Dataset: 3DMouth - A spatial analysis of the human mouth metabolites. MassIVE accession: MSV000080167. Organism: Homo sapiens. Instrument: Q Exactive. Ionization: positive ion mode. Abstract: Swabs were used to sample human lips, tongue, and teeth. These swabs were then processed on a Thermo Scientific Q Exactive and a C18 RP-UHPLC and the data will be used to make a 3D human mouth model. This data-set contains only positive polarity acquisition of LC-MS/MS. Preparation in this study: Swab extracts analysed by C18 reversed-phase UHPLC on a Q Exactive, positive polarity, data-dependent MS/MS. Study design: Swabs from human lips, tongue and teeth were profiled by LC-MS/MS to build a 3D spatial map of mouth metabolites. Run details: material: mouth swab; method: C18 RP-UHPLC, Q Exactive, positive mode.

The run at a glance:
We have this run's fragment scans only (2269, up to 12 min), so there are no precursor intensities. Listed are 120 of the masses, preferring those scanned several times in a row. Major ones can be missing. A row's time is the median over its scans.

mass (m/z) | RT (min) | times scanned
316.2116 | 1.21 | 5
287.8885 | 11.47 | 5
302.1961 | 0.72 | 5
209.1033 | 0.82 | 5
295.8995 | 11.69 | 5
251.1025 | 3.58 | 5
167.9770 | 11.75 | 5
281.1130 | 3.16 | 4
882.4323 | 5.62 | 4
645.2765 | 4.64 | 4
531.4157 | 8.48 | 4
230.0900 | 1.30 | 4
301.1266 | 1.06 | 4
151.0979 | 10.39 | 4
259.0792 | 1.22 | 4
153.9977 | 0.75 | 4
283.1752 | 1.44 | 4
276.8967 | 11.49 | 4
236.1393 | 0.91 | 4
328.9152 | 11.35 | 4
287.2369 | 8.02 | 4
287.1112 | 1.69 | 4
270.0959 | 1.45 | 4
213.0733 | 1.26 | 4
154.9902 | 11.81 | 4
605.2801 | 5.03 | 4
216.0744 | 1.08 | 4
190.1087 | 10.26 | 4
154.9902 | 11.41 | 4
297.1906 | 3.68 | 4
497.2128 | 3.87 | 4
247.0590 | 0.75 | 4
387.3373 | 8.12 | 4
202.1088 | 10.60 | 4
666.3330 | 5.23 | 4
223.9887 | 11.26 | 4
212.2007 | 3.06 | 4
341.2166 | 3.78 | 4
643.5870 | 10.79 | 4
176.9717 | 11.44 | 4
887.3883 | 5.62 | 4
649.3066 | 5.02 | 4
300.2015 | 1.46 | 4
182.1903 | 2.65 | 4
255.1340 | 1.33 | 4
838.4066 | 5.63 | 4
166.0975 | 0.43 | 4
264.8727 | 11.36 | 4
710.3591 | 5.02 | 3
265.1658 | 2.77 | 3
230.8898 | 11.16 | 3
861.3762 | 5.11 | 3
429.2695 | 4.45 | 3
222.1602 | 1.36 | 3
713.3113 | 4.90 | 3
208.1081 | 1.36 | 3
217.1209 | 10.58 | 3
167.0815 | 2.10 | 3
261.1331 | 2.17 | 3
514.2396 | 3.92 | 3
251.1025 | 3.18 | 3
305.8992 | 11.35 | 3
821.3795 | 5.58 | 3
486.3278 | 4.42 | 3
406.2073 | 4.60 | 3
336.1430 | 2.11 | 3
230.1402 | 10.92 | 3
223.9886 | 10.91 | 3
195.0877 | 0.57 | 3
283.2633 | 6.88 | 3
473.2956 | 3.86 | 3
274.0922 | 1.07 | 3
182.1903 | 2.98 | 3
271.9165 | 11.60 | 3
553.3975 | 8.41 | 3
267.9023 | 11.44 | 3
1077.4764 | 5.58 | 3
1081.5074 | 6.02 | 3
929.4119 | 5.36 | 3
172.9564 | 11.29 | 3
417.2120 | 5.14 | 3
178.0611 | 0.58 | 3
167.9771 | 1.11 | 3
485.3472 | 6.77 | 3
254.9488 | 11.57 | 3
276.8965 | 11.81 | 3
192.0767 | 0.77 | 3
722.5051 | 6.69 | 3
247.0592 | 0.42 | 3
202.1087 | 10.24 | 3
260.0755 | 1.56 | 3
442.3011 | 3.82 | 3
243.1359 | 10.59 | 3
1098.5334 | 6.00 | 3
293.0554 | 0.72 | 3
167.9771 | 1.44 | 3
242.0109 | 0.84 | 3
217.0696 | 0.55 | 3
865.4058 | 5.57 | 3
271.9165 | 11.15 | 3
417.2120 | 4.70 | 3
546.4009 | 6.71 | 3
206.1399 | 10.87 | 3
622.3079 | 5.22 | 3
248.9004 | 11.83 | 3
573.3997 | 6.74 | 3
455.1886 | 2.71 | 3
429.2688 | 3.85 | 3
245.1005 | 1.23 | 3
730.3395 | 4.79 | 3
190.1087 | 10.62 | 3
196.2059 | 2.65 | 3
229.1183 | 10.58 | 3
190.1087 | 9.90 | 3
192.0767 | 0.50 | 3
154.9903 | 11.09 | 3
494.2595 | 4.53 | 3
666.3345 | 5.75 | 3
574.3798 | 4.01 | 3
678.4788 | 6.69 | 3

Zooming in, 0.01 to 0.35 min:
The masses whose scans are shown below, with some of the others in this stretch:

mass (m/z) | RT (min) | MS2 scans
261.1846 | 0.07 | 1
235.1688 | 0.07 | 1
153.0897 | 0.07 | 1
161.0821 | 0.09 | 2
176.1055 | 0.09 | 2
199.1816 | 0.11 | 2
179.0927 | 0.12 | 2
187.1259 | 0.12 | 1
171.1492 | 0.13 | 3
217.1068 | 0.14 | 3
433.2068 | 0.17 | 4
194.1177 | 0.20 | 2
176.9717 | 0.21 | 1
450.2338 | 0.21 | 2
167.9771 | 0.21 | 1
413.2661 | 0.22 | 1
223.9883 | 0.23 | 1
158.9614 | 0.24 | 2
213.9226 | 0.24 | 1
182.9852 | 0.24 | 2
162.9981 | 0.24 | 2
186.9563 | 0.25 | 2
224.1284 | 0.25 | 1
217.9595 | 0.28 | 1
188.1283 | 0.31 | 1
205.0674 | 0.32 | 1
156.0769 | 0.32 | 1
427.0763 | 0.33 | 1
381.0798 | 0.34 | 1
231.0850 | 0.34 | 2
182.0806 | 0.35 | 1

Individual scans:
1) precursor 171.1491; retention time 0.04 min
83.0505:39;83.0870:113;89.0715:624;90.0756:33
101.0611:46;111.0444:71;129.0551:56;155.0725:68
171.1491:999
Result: C9H19N2O+; most likely C9H18N2O as [M+H]+. No structure assigned.
Candidates for C9H18N2O [M+H]+, with the chance of each:
- 3-Cyclohexyl-1,1-dimethylurea, CN(C)C(=O)NC1CCCCC1, p=0.24
- 1-Cyclohexyl-3-ethylurea, CCNC(=O)NC1CCCCC1, p=0.05
- something else, p=0.71
Peak formulas, by exact mass:
- 171.1491 precursor
- 89.0715 C3H9N2O+ loss of C6H10

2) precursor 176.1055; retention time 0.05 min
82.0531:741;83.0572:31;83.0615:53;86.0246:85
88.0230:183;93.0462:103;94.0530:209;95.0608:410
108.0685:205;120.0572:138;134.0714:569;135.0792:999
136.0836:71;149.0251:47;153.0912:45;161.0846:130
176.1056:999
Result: Best ion formula, uncertain: C9H15NNaO+. This ion alone may not settle the call.

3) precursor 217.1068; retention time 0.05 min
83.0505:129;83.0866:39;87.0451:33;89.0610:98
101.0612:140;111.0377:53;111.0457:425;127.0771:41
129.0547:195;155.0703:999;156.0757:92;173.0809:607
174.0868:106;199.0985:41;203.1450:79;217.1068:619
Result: Best ion formula, uncertain: C10H17O5+. A better scan would help confirm this.
Peak formulas, by exact mass:
- 217.1068 precursor
- 173.0809 C8H13O4+ loss of C2H4O
- 129.0547 C6H9O3+ loss of C4H8O2

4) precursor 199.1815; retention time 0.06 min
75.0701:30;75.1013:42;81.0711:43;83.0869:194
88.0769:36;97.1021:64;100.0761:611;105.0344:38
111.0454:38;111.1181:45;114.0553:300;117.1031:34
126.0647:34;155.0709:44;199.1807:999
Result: Best ion formula, uncertain: C11H23N2O+. A better scan would help confirm this.
Peak formulas, by exact mass:
- 199.1807 precursor
- 117.1031 C5H13N2O+ loss of C6H10
- 100.0761 C5H10NO+ loss of C6H13N
- 97.1021 C7H13+

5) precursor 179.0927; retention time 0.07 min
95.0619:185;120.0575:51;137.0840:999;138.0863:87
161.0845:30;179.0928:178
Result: C8H11N4O+; most likely C8H10N4O as [M+H]+. No structure assigned.

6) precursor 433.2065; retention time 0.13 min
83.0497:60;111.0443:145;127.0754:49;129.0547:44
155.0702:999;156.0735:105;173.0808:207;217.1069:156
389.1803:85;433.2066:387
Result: [M+H]+ of C20H32O10; best candidate, uncertain: 1,4,7,14,17,20-hexaoxacyclohexacosane-8,13,21,26-tetrone, O=C1CCCCC(=O)OCCOCCOC(=O)CCCCC(=O)OCCOCCO1. Likely class: Carboxylic acids and derivatives.
Candidates for C20H32O10 [M+H]+, with the chance of each:
- 1,4,7,14,17,20-hexaoxacyclohexacosane-8,13,21,26-tetrone, O=C1CCCCC(=O)OCCOCCOC(=O)CCCCC(=O)OCCOCCO1, p=0.67
- something else, p=0.33
Peak formulas, by exact mass:
- 433.2066 precursor
- 389.1803 C18H29O9+ loss of C2H4O
- 217.1069 C10H17O5+
- 173.0808 C8H13O4+
- 129.0547 C6H9O3+
- 127.0754 C7H11O2+
- 111.0443 C6H7O2+
- 83.0497 C5H7O+

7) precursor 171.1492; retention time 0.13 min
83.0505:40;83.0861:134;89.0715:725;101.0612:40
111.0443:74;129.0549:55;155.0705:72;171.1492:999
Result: C9H19N2O+; most likely C9H18N2O as [M+H]+. No structure assigned.
Candidates for C9H18N2O [M+H]+, with the chance of each:
- 3-Cyclohexyl-1,1-dimethylurea, CN(C)C(=O)NC1CCCCC1, p=0.24
- 1-Cyclohexyl-3-ethylurea, CCNC(=O)NC1CCCCC1, p=0.05
- something else, p=0.71
Peak formulas, by exact mass:
- 171.1492 precursor
- 89.0715 C3H9N2O+ loss of C6H10
- 83.0861 C6H11+ loss of C3H8N2O

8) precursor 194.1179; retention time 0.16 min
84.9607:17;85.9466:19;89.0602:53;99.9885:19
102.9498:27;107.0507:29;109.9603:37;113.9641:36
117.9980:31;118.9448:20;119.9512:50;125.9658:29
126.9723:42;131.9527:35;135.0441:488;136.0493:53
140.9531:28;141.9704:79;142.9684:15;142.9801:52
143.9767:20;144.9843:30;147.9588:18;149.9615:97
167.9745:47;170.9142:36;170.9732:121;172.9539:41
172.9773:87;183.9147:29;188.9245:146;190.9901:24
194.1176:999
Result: Best ion formula, uncertain: C11H16NO2+.

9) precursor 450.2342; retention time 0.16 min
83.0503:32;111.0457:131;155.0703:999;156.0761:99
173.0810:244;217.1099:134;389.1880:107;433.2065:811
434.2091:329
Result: [M+NH4]+ of C20H32O10, probably 1,4,7,14,17,20-hexaoxacyclohexacosane-8,13,21,26-tetrone, O=C1CCCCC(=O)OCCOCCOC(=O)CCCCC(=O)OCCOCCO1. Likely class: Carboxylic acids and derivatives.
Candidates for C20H32O10 [M+NH4]+, with the chance of each:
- 1,4,7,14,17,20-hexaoxacyclohexacosane-8,13,21,26-tetrone, O=C1CCCCC(=O)OCCOCCOC(=O)CCCCC(=O)OCCOCCO1, p=0.73
- something else, p=0.27
Peak formulas, by exact mass:
- 433.2065 C20H33O10+ loss of NH3
- 217.1099 C13H15NO2+•
- 173.0810 C8H13O4+

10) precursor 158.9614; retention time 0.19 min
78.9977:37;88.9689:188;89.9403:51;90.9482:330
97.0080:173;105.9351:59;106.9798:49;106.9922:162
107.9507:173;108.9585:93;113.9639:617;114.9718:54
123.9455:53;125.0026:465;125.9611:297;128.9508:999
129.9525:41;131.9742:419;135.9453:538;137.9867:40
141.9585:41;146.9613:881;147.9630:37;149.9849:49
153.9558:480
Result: Reads as salt cluster ion.

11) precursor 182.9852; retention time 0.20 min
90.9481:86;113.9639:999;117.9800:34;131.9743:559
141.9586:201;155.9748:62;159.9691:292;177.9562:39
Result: Reads as inorganic or metal-containing ion.

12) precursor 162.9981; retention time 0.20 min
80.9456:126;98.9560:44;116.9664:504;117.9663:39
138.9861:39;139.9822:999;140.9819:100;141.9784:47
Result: Reads as inorganic or metal-containing ion.

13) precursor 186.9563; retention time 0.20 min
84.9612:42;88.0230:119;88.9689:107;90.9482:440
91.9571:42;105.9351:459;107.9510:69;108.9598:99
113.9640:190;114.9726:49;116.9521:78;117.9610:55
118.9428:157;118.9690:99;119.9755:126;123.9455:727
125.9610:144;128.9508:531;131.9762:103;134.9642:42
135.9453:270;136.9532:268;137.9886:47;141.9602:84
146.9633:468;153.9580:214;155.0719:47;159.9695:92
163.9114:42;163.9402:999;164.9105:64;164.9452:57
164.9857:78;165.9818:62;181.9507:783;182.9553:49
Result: Reads as inorganic or metal-containing ion.

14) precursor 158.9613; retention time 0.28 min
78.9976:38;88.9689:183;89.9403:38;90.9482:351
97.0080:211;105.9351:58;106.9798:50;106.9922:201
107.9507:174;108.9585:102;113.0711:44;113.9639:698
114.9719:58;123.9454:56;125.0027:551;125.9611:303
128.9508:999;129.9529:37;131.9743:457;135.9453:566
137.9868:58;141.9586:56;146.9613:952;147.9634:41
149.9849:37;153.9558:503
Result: Reads as salt cluster ion.

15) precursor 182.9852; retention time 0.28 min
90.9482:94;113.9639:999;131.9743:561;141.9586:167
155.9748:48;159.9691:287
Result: Reads as inorganic or metal-containing ion.

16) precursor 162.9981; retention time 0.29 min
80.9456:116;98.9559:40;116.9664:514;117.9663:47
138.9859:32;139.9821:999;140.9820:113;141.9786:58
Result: Reads as inorganic or metal-containing ion.

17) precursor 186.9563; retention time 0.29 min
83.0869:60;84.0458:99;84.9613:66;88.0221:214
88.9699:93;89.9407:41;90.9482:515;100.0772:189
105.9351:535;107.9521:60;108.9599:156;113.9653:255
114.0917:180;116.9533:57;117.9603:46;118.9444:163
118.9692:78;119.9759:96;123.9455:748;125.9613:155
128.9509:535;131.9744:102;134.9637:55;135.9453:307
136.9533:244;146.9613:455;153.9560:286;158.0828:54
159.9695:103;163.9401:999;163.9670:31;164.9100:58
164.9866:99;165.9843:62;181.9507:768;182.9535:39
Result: Reads as inorganic or metal-containing ion.

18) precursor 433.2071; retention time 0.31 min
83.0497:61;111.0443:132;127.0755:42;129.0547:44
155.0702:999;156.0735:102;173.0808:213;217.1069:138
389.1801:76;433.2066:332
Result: [M+H]+ of C20H32O10; best candidate, uncertain: 1,4,7,14,17,20-hexaoxacyclohexacosane-8,13,21,26-tetrone, O=C1CCCCC(=O)OCCOCCOC(=O)CCCCC(=O)OCCOCCO1. Likely class: Carboxylic acids and derivatives.
Candidates for C20H32O10 [M+H]+, with the chance of each:
- 1,4,7,14,17,20-hexaoxacyclohexacosane-8,13,21,26-tetrone, O=C1CCCCC(=O)OCCOCCOC(=O)CCCCC(=O)OCCOCCO1, p=0.67
- something else, p=0.33
Peak formulas, by exact mass:
- 433.2066 precursor
- 389.1801 C18H29O9+ loss of C2H4O
- 217.1069 C10H17O5+
- 173.0808 C8H13O4+
- 129.0547 C6H9O3+
- 127.0755 C7H11O2+
- 111.0443 C6H7O2+
- 83.0497 C5H7O+

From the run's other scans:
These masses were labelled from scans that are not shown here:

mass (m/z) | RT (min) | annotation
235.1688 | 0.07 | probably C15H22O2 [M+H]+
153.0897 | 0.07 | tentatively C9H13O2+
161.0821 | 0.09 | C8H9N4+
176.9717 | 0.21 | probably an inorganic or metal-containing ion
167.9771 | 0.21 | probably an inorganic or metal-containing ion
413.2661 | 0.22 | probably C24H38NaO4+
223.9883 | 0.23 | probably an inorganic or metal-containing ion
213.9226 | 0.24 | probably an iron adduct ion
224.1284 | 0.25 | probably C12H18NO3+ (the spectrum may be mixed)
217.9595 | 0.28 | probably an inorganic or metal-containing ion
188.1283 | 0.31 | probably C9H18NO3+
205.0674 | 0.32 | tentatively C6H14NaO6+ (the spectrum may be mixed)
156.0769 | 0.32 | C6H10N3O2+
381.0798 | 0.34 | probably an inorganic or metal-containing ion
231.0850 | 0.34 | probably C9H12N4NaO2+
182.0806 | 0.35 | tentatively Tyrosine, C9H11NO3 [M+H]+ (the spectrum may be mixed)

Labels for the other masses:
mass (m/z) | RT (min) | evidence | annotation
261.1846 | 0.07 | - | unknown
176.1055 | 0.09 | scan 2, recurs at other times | tentatively C9H15NNaO+ (perhaps background, or a peak's tail)
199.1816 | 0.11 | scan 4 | tentatively C11H23N2O+
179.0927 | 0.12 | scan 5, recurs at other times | probably C8H10N4O [M+H]+ (perhaps background, or a peak's tail)
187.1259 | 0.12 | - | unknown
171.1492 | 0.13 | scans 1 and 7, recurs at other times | probably C9H18N2O [M+H]+ (perhaps background, or a peak's tail)
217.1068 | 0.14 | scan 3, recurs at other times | tentatively C10H17O5+ (perhaps background, or a peak's tail)
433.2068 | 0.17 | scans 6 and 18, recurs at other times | tentatively 1,4,7,14,17,20-hexaoxacyclohexacosane-8,13,21,26-tetrone, C20H32O10 [M+H]+, usually a lab contaminant (perhaps background, or a peak's tail)
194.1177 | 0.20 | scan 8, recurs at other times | tentatively C11H16NO2+ (perhaps background, or a peak's tail)
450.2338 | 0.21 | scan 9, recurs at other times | likely 1,4,7,14,17,20-hexaoxacyclohexacosane-8,13,21,26-tetrone, C20H32O10 [M+NH4]+, usually a lab contaminant (perhaps background, or a peak's tail)
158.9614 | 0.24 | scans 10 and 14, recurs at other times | probably a salt cluster ion (perhaps background, or a peak's tail)
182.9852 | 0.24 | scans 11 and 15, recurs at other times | probably an inorganic or metal-containing ion (perhaps background, or a peak's tail)
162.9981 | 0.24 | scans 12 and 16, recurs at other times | probably an inorganic or metal-containing ion (perhaps background, or a peak's tail)
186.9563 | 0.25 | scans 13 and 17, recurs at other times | probably an inorganic or metal-containing ion (perhaps background, or a peak's tail)
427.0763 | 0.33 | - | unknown